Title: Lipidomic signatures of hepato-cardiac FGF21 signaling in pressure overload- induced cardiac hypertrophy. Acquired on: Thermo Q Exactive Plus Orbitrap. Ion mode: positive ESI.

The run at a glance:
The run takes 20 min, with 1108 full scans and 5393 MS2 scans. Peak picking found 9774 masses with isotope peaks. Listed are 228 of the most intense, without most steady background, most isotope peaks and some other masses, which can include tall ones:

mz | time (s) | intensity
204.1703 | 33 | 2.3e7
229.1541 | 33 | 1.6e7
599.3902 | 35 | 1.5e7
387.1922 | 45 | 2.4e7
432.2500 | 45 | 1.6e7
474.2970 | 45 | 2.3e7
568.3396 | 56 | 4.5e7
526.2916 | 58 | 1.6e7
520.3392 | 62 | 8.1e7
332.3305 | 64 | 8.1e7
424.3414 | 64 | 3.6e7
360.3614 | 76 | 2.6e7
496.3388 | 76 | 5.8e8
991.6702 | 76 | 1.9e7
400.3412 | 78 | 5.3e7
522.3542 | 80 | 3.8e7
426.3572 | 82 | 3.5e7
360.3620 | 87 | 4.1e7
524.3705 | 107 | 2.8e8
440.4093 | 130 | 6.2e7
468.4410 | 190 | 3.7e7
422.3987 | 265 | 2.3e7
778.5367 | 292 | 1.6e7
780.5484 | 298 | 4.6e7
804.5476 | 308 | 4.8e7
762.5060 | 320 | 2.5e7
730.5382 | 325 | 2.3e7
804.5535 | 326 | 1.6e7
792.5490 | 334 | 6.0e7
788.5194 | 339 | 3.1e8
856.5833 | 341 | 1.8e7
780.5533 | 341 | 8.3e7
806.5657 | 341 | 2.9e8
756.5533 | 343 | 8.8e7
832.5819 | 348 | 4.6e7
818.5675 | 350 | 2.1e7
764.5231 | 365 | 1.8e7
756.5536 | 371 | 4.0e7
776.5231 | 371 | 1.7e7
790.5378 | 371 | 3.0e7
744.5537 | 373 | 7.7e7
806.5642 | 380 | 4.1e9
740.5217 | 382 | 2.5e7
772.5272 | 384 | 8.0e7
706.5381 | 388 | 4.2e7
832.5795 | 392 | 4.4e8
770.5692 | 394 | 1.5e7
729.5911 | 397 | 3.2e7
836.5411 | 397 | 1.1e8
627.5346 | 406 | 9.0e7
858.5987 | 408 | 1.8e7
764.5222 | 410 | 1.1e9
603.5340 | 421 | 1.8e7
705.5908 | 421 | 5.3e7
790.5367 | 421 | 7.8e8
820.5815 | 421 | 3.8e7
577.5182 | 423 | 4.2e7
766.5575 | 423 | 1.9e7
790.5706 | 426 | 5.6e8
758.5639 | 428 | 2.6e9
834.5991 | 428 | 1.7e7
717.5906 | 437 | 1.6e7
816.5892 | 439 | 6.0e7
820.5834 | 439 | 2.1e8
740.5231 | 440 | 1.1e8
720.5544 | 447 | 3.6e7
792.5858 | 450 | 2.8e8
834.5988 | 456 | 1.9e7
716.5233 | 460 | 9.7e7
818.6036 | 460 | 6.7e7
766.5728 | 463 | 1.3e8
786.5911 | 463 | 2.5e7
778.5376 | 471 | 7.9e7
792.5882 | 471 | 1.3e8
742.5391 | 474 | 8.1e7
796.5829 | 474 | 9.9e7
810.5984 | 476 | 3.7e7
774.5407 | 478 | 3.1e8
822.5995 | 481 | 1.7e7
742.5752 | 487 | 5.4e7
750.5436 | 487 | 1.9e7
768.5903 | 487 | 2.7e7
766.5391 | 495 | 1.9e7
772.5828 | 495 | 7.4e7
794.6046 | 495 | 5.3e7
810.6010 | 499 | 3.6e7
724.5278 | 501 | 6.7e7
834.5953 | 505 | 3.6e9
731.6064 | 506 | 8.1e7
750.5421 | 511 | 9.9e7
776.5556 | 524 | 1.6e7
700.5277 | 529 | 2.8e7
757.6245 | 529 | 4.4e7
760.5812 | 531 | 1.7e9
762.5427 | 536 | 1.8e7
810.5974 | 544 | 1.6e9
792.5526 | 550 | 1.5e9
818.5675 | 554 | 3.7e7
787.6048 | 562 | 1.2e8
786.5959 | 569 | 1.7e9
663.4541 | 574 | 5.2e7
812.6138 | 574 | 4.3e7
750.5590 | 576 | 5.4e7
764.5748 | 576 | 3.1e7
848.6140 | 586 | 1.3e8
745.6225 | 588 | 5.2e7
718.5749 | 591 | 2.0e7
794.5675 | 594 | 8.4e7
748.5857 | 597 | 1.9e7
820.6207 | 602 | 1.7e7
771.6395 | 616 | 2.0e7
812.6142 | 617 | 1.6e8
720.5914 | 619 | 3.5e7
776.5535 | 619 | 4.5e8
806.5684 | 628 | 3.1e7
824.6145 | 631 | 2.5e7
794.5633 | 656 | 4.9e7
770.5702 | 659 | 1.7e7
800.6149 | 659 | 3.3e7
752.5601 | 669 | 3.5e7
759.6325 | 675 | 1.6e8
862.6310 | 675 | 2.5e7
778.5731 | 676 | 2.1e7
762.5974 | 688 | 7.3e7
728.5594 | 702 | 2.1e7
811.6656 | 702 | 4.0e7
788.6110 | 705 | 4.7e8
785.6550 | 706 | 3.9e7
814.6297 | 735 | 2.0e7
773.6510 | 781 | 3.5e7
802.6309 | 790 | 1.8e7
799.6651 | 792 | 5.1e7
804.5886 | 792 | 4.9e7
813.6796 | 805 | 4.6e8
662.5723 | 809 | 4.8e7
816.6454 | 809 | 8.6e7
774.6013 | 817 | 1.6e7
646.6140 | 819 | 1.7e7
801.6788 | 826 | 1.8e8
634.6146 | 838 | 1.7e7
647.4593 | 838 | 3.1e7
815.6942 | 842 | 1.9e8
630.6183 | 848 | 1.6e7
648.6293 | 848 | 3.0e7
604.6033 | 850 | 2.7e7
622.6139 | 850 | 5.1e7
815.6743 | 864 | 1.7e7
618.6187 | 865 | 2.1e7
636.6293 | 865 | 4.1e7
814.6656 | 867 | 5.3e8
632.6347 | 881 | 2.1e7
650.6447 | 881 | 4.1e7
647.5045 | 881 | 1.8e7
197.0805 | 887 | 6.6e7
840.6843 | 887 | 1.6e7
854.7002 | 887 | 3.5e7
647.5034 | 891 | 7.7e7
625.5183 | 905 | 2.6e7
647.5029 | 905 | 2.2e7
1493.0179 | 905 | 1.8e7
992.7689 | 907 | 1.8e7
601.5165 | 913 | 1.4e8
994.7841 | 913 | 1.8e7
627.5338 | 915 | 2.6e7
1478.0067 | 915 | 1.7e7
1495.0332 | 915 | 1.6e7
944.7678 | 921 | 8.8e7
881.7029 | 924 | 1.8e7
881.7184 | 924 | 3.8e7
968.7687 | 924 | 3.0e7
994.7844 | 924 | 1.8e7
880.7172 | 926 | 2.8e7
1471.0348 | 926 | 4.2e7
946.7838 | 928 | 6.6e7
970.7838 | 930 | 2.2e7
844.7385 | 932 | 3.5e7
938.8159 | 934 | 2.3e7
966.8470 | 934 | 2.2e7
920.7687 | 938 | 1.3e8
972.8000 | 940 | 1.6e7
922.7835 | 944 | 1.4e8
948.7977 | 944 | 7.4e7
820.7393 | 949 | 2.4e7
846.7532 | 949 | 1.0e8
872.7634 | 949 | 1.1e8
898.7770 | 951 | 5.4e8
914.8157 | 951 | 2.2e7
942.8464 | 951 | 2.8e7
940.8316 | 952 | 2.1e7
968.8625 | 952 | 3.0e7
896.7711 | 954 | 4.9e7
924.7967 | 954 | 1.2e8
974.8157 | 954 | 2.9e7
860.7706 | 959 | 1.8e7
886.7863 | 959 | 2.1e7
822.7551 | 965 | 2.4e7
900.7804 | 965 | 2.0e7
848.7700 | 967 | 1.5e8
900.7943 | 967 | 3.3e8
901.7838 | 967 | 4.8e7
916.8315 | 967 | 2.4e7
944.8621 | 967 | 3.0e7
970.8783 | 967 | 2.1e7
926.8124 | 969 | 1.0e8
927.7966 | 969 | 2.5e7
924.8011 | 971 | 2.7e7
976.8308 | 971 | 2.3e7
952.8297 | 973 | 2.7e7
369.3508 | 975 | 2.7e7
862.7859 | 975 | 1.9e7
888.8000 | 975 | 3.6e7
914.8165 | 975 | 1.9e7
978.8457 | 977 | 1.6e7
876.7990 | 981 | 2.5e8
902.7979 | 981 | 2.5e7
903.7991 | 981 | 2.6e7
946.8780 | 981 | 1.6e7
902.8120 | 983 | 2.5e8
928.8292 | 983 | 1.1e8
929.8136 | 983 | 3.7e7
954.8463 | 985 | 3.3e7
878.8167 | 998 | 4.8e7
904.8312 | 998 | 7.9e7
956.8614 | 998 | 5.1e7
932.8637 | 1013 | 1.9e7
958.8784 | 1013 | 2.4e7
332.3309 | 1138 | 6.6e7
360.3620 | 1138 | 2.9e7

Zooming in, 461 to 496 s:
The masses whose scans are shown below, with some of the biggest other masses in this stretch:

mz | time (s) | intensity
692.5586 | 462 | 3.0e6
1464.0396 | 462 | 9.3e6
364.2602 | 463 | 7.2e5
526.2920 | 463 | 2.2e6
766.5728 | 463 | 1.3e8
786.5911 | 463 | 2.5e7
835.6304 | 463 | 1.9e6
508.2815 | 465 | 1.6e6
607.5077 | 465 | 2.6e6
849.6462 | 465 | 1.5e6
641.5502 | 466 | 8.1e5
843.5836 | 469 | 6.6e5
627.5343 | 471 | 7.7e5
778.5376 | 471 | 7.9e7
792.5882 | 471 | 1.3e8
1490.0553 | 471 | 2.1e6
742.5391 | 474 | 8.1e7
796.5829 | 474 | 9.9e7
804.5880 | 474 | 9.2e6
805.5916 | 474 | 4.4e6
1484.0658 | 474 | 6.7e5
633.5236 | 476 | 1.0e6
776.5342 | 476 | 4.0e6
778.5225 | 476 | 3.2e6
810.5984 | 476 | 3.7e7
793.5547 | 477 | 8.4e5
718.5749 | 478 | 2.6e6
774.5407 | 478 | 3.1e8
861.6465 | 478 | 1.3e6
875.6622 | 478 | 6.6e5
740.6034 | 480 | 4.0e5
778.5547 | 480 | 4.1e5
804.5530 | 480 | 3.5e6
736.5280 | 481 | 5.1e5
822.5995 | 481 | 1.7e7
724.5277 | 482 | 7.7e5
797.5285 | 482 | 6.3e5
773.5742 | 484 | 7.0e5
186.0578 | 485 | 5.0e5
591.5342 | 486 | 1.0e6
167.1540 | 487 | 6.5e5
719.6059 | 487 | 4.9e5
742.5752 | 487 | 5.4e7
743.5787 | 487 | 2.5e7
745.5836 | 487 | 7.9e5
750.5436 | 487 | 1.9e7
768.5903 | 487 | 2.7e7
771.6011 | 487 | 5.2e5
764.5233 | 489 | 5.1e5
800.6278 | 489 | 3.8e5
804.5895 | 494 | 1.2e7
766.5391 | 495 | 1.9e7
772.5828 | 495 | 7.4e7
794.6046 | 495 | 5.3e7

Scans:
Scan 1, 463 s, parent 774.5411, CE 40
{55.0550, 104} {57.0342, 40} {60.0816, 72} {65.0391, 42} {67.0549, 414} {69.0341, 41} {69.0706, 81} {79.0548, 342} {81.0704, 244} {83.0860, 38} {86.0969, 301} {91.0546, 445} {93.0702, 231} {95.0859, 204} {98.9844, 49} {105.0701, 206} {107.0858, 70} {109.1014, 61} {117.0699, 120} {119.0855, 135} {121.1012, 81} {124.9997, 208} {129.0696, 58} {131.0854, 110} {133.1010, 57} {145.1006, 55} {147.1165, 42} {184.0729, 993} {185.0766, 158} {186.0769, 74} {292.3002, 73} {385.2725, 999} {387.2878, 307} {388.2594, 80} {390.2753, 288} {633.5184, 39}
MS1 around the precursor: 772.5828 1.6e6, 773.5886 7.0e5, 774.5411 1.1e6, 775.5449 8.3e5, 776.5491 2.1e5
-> The ion is C45H77NO7P+.
Fragment ions: 55.0550 C4H7+ | 57.0342 C3H5O+ | 60.0816 C3H10N+ | 65.0391 C5H5+ | 67.0549 C5H7+ | 69.0341 C4H5O+ | 69.0706 C5H9+ | 79.0548 C6H7+ | 81.0704 C6H9+ | 86.0969 C5H12N+ | 91.0546 C7H7+ | 93.0702 C7H9+ | 95.0859 C7H11+ | 98.9844 H4O4P+ | 105.0701 C8H9+ | 107.0858 C8H11+ | 109.1014 C8H13+ | 117.0699 C9H9+ | 119.0855 C9H11+ | 121.1012 C9H13+ | 124.9997 C2H6O4P+ | 129.0696 C10H9+ | 131.0854 C10H11+ | 133.1010 C10H13+ | 147.1165 C11H15+ | 292.3002 C20H38N+ | 390.2753 C24H38O4+•

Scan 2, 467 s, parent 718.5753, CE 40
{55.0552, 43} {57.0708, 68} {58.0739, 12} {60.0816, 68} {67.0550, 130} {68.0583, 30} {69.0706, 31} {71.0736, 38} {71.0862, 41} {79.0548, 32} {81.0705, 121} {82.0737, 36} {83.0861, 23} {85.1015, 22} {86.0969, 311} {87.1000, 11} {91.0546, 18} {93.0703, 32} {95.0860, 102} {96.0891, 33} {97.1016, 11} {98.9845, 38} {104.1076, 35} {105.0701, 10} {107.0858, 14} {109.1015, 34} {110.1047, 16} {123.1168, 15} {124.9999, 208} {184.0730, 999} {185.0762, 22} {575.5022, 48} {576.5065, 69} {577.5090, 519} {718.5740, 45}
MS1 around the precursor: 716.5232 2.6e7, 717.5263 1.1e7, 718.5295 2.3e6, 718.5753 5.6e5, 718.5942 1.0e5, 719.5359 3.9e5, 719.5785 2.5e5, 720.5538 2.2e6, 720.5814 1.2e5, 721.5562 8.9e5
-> Likely formula C40H80NO7P ([M+H]+, ion C40H81NO7P+).
Fragment ions: 55.0552 C4H7+ | 57.0708 C4H9+ | 60.0816 C3H10N+ | 67.0550 C5H7+ | 71.0862 C5H11+ | 81.0705 C6H9+ | 86.0969 C5H12N+ | 95.0860 C7H11+ | 124.9999 C2H6O4P+ | 575.5022 C37H67O4+ | 718.5740 precursor

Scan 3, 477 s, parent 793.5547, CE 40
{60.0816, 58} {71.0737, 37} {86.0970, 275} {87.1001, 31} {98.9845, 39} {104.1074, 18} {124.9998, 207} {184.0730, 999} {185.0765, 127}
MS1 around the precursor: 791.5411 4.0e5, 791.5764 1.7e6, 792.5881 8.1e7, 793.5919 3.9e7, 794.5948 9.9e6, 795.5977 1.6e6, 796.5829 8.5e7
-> Best ion formula, uncertain: C45H79NO8P+. The spectrum may be mixed.

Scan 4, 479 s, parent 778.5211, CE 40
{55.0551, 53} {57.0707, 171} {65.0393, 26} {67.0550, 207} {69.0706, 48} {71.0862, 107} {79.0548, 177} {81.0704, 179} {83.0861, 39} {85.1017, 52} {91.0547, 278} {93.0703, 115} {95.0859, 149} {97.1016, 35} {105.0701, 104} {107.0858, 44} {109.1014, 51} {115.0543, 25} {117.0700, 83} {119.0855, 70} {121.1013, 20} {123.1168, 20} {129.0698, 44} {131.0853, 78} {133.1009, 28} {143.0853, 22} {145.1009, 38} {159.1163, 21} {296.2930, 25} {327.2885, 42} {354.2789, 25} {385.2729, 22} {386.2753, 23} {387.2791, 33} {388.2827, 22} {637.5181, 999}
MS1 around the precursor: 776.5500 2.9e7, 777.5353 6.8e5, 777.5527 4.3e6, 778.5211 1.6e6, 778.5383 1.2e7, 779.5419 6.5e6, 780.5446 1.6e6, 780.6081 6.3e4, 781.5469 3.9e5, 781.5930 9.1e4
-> Low-mass fragments fit 131.0853 C10H11+, 119.0855 C9H11+, 117.0700 C9H9+, 109.1014 C8H13+, 105.0701 C8H9+, 95.0859 C7H11+, 93.0703 C7H9+, 91.0547 C7H7+, 85.1017 C6H13+, 81.0704 C6H9+, 79.0548 C6H7+, 71.0862 C5H11+, 67.0550 C5H7+, 57.0707 C4H9+, 55.0551 C4H7+. Possible markers: 91.0547 (benzyl or tropylium). No confident formula. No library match. The spectrum may be mixed.

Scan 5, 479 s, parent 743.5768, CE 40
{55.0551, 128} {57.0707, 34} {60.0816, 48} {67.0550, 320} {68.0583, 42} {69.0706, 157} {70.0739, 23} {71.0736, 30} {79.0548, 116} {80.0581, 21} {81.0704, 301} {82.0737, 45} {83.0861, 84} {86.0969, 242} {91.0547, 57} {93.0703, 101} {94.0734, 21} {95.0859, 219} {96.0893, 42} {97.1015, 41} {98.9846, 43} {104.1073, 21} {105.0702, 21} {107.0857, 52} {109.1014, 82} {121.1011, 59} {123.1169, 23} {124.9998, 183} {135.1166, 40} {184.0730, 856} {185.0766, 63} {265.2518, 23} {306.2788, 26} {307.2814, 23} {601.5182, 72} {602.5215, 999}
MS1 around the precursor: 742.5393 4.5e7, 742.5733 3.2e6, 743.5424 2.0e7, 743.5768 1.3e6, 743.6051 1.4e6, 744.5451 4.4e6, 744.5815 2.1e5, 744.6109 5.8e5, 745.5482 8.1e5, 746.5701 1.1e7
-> Low-mass fragments fit 121.1011 C9H13+, 109.1014 C8H13+, 107.0857 C8H11+, 95.0859 C7H11+, 93.0703 C7H9+, 91.0547 C7H7+, 86.0969 C5H12N+, 83.0861 C6H11+, 81.0704 C6H9+, 79.0548 C6H7+, 69.0706 C5H9+, 67.0550 C5H7+, 55.0551 C4H7+. No confident formula. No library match. The spectrum may be mixed.

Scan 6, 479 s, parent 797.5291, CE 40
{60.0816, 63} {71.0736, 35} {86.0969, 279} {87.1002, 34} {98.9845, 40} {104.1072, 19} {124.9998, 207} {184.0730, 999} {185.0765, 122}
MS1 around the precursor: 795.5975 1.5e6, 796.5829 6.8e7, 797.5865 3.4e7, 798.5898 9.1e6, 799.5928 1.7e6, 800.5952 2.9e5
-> Low-mass fragments fit 86.0969 C5H12N+, 60.0816 C3H10N+. No confident formula. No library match. The spectrum may be mixed.

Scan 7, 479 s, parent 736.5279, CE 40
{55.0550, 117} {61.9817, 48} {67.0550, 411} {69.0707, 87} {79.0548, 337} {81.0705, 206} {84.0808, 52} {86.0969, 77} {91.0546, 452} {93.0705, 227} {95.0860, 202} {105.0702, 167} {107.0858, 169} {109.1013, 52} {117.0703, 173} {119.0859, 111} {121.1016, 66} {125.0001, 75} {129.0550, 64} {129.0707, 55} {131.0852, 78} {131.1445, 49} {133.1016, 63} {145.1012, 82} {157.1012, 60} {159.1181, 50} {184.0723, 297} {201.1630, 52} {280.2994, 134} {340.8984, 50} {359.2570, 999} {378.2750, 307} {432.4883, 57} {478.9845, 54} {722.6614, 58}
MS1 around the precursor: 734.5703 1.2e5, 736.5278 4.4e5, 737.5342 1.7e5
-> Best ion formula, uncertain: C42H75NO7P+.
Fragment ions: 55.0550 C4H7+ | 67.0550 C5H7+ | 69.0707 C5H9+ | 79.0548 C6H7+ | 81.0705 C6H9+ | 84.0808 C5H10N+ | 86.0969 C5H12N+ | 91.0546 C7H7+ | 93.0705 C7H9+ | 95.0860 C7H11+ | 105.0702 C8H9+ | 107.0858 C8H11+ | 109.1013 C8H13+ | 117.0703 C9H9+ | 119.0859 C9H11+ | 121.1016 C9H13+ | 125.0001 C2H6O4P+ | 129.0550 C6H9O3+ | 129.0707 C10H9+ | 131.0852 C10H11+ | 131.1445 C8H19O+ | 133.1016 C10H13+ | 145.1012 C11H13+ | 157.1012 C12H13+ | 159.1181 C12H15+ | 280.2994 C19H38N+ | 359.2570 C23H35O3+

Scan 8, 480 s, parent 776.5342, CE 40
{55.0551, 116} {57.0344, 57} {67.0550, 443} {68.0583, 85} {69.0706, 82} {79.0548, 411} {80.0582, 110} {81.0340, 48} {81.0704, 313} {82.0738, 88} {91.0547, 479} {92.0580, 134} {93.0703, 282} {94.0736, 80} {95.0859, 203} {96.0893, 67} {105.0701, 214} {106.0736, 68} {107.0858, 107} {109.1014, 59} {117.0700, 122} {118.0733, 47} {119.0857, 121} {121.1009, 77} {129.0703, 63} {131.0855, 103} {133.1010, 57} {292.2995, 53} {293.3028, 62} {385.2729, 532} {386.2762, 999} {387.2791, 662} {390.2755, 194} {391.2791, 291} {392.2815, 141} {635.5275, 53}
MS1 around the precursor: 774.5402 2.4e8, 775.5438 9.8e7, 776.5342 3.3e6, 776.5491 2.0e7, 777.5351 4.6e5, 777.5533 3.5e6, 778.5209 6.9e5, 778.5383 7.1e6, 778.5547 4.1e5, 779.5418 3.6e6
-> Low-mass fragments fit 133.1010 C10H13+, 131.0855 C10H11+, 129.0703 C10H9+, 121.1009 C9H13+, 119.0857 C9H11+, 117.0700 C9H9+, 109.1014 C8H13+, 107.0858 C8H11+, 105.0701 C8H9+, 95.0859 C7H11+, 93.0703 C7H9+, 91.0547 C7H7+, 81.0704 C6H9+, 79.0548 C6H7+, 69.0706 C5H9+, 67.0550 C5H7+, 57.0344 C3H5O+, 55.0551 C4H7+. Possible markers: 91.0547 (benzyl or tropylium). No confident formula. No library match. The spectrum may be mixed.

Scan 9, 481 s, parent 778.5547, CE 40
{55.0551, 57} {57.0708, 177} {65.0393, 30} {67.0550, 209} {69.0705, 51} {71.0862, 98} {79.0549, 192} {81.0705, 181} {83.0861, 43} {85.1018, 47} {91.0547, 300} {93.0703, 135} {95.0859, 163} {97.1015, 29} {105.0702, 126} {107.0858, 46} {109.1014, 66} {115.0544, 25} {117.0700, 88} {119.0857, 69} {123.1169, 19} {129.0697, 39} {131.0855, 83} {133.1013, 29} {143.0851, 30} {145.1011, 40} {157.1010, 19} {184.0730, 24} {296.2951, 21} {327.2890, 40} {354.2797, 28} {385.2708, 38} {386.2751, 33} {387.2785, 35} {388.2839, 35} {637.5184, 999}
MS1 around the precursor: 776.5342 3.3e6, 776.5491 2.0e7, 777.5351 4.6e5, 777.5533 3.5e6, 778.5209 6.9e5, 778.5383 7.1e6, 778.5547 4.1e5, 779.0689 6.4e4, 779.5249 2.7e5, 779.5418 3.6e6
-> Low-mass fragments fit 131.0855 C10H11+, 119.0857 C9H11+, 117.0700 C9H9+, 109.1014 C8H13+, 105.0702 C8H9+, 95.0859 C7H11+, 93.0703 C7H9+, 91.0547 C7H7+, 81.0705 C6H9+, 79.0549 C6H7+, 71.0862 C5H11+, 69.0705 C5H9+, 67.0550 C5H7+, 57.0708 C4H9+, 55.0551 C4H7+. Possible markers: 91.0547 (benzyl or tropylium). No confident formula. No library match. The spectrum may be mixed.

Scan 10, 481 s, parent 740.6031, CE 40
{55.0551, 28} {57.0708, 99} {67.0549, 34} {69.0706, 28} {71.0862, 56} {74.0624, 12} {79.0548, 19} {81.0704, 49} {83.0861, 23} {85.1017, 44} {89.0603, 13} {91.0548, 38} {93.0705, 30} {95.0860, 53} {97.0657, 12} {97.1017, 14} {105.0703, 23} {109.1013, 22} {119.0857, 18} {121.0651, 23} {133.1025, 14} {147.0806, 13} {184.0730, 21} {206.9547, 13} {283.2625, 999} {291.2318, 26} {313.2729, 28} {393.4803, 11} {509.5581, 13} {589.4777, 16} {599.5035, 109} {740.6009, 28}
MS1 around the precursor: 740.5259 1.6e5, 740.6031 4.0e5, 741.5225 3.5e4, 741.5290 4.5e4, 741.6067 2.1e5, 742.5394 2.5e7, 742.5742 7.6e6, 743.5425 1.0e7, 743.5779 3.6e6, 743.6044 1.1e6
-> [M+NH4]+ of C43H78O8; probably CCCCCCCCCCCCCCCC(=O)OCCOCCOCCOCCOCCOCCOc1ccc(CCCCCCCCC)cc1 or a near isomer.
Fragment ions: 57.0708 C4H9+ | 71.0862 C5H11+ | 81.0704 C6H9+ | 85.1017 C6H13+ | 95.0860 C7H11+ | 283.2625 C18H35O2+ | 740.6009 precursor

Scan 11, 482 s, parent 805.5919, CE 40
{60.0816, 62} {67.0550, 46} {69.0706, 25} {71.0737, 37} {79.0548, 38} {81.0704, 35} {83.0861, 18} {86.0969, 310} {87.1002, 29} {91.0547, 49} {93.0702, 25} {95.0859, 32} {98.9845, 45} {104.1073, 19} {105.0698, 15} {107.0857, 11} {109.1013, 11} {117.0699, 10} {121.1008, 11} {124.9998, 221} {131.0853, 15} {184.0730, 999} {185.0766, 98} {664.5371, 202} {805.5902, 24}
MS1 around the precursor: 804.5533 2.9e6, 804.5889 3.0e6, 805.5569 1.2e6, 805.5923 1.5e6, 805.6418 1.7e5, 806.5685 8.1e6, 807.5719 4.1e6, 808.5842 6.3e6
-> Low-mass fragments fit 86.0969 C5H12N+, 60.0816 C3H10N+. No confident formula. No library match.

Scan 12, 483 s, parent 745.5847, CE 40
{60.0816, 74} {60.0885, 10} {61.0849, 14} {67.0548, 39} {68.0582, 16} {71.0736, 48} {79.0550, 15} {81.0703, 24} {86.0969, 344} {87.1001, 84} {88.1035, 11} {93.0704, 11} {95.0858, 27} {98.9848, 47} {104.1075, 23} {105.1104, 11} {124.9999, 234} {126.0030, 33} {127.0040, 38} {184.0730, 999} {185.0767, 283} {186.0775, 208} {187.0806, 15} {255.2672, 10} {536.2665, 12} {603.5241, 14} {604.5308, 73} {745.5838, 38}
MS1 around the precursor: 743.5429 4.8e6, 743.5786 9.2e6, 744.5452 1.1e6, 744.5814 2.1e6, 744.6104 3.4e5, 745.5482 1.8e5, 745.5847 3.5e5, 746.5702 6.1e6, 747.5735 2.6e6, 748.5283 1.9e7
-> Best ion formula, uncertain: C41H82N2O7P+. This spectrum alone may not be enough to confirm it.
Fragment ions: 60.0816 C3H10N+ | 86.0969 C5H12N+ | 98.9848 H4O4P+ | 124.9999 C2H6O4P+ | 604.5308 C38H70NO4+ | 745.5838 precursor

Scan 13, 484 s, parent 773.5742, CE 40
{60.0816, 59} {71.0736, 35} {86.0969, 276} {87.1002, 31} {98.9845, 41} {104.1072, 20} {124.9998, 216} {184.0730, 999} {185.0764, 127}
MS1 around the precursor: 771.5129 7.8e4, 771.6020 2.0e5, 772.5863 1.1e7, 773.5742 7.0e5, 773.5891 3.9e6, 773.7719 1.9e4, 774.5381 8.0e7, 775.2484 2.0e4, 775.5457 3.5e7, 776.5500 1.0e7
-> Low-mass fragments fit 86.0969 C5H12N+, 60.0816 C3H10N+. No confident formula. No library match. The spectrum may be mixed.

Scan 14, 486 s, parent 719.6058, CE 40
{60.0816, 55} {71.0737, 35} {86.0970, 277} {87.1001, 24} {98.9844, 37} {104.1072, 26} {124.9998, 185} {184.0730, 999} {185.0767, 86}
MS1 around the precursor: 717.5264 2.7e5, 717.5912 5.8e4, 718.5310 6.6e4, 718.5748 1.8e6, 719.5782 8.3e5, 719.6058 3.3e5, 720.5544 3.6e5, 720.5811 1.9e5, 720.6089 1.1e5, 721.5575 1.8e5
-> Likely formula C40H83N2O6P ([M+H]+, ion C40H84N2O6P+). The spectrum may be mixed.
Fragment ions: 60.0816 C3H10N+ | 86.0970 C5H12N+ | 124.9998 C2H6O4P+

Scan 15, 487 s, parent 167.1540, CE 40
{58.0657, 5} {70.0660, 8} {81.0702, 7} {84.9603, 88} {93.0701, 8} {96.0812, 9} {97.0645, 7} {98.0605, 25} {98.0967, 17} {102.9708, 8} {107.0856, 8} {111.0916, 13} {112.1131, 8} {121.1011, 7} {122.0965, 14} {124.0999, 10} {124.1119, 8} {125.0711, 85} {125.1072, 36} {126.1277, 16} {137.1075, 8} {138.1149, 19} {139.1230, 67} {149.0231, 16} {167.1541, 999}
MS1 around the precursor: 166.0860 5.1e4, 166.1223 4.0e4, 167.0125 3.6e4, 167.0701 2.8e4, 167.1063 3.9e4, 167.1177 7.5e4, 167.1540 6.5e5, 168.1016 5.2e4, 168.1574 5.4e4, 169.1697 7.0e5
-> The ion is C10H19N2+.

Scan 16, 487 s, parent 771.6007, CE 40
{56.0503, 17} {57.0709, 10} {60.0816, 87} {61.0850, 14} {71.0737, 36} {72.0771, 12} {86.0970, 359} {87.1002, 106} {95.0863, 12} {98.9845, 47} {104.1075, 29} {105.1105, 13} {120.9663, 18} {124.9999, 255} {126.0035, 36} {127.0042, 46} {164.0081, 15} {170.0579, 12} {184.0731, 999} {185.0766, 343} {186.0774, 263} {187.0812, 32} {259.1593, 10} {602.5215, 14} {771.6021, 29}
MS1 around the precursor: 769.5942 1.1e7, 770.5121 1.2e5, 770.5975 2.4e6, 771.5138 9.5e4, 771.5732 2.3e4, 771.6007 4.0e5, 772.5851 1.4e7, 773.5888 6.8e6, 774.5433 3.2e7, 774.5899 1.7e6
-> Low-mass fragments fit 86.0970 C5H12N+, 60.0816 C3H10N+. No confident formula. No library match.

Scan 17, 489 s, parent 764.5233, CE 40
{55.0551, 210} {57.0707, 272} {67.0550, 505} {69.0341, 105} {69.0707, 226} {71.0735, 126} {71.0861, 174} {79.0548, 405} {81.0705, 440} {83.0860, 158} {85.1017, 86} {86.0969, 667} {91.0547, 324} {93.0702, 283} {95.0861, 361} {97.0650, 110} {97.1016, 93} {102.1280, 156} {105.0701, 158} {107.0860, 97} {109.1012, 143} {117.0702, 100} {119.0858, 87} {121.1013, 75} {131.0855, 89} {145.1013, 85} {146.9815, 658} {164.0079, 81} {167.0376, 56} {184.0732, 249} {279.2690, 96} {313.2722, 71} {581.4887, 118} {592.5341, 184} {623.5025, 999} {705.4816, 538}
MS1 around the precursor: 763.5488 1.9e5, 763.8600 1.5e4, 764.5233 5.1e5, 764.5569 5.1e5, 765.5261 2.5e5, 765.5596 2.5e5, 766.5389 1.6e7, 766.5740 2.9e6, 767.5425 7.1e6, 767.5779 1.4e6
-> Best ion formula, uncertain: C41H76NNaO8P+. The spectrum may be mixed.
Fragment ions: 55.0551 C4H7+ | 57.0707 C4H9+ | 67.0550 C5H7+ | 69.0341 C4H5O+ | 69.0707 C5H9+ | 71.0861 C5H11+ | 79.0548 C6H7+ | 81.0705 C6H9+ | 83.0860 C6H11+ | 85.1017 C6H13+ | 86.0969 C5H12N+ | 91.0547 C7H7+ | 93.0702 C7H9+ | 95.0861 C7H11+ | 97.0650 C6H9O+ | 97.1016 C7H13+ | 102.1280 C6H16N+ | 105.0701 C8H9+ | 107.0860 C8H11+ | 109.1012 C8H13+ | 117.0702 C9H9+ | 119.0858 C9H11+ | 121.1013 C9H13+ | 131.0855 C10H11+ | 145.1013 C11H13+ | 146.9815 C2H5NaO4P+ | 164.0079 C2H8NNaO4P+ | 279.2690 C19H35O+ | 592.5341 C37H70NO4+ (loss of C4H6NaO4P) | 623.5025 C39H68NaO4+ (loss of C2H8NO4P) | 705.4816 C39H71NaO7P+ (loss of C2H5NO)

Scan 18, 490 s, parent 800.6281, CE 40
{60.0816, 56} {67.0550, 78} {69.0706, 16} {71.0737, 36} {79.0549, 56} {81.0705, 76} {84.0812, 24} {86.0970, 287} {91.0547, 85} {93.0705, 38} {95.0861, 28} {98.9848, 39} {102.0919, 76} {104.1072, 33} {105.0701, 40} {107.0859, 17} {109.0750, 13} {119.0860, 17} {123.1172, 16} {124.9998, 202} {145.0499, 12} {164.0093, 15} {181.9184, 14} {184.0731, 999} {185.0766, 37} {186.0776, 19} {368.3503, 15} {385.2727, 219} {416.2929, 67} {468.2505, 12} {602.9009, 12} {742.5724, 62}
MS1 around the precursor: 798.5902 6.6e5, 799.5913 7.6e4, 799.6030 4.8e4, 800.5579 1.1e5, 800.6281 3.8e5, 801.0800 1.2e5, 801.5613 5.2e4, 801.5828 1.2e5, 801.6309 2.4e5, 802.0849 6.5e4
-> Low-mass fragments fit 91.0547 C7H7+, 86.0970 C5H12N+, 81.0705 C6H9+, 79.0549 C6H7+, 67.0550 C5H7+, 60.0816 C3H10N+. No confident formula. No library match.

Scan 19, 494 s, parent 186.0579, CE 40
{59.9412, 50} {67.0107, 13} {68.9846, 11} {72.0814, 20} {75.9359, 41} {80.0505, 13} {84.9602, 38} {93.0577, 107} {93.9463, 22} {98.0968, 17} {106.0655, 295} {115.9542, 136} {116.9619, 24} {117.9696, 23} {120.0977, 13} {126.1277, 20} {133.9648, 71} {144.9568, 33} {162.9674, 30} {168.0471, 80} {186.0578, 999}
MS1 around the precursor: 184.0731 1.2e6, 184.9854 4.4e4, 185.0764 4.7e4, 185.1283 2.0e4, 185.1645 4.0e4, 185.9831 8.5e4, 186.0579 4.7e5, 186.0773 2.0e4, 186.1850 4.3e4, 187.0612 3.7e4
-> Best ion formula, uncertain: C8H12NO2S+. This spectrum alone may not be enough to confirm it.

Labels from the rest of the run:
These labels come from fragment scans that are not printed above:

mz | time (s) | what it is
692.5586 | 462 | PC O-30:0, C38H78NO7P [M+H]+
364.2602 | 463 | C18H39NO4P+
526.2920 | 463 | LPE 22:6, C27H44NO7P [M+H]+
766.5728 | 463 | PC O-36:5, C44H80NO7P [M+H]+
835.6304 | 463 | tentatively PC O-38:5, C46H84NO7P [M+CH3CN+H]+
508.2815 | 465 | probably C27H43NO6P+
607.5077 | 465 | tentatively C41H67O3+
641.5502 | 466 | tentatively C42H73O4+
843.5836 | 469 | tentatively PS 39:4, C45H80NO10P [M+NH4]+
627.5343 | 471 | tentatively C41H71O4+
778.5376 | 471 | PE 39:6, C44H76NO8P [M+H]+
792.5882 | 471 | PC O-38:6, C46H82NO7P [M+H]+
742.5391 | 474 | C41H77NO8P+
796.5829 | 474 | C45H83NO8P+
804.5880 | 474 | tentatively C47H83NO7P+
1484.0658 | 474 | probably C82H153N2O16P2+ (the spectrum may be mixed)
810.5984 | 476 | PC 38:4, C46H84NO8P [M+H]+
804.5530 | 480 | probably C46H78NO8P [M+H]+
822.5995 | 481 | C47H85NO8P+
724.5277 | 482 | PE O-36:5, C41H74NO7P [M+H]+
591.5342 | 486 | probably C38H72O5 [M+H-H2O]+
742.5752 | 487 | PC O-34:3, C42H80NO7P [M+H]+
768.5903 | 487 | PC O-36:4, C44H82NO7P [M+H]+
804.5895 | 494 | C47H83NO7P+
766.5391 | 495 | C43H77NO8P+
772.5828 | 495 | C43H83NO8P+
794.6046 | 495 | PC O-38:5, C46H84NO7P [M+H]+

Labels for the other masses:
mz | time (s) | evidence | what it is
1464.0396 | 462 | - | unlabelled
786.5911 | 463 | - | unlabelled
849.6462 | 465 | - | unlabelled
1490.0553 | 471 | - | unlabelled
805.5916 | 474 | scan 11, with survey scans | probably an isotope peak of 804.5880
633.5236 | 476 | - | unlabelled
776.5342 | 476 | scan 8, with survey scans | probably an isotope peak of 774.5407
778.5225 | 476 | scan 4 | unlabelled
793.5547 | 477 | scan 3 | perhaps an isotope peak of C45H79NO8P+
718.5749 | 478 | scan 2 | probably C40H80NO7P [M+H]+
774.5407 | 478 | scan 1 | C45H77NO7P+
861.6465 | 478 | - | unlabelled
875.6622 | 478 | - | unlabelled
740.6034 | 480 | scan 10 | likely CCCCCCCCCCCCCCCC(=O)OCCOCCOCCOCCOCCOCCOc1ccc(CCCCCCCCC)cc1 or an isomer, C43H78O8 [M+NH4]+, usually a lab contaminant
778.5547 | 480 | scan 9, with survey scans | probably an isotope peak of 774.5407
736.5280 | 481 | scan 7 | tentatively C42H75NO7P+
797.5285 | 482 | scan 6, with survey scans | probably an isotope peak of 796.5255
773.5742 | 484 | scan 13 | unlabelled
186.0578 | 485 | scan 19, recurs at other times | tentatively C8H12NO2S+ (perhaps background, or a peak's tail)
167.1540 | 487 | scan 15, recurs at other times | probably C10H19N2+ (perhaps background, or a peak's tail)
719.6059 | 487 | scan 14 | probably C40H83N2O6P [M+H]+ (the spectrum may be mixed)
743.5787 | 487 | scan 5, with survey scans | probably an isotope peak of 742.5752
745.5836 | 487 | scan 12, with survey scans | probably an isotope peak of 742.5752, and not the ion that its scan alone suggests
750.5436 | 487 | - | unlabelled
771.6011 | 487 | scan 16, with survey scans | probably an isotope peak of 768.5903
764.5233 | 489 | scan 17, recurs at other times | tentatively C41H76NNaO8P+ (the spectrum may be mixed) (perhaps background, or a peak's tail)
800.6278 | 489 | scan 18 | unlabelled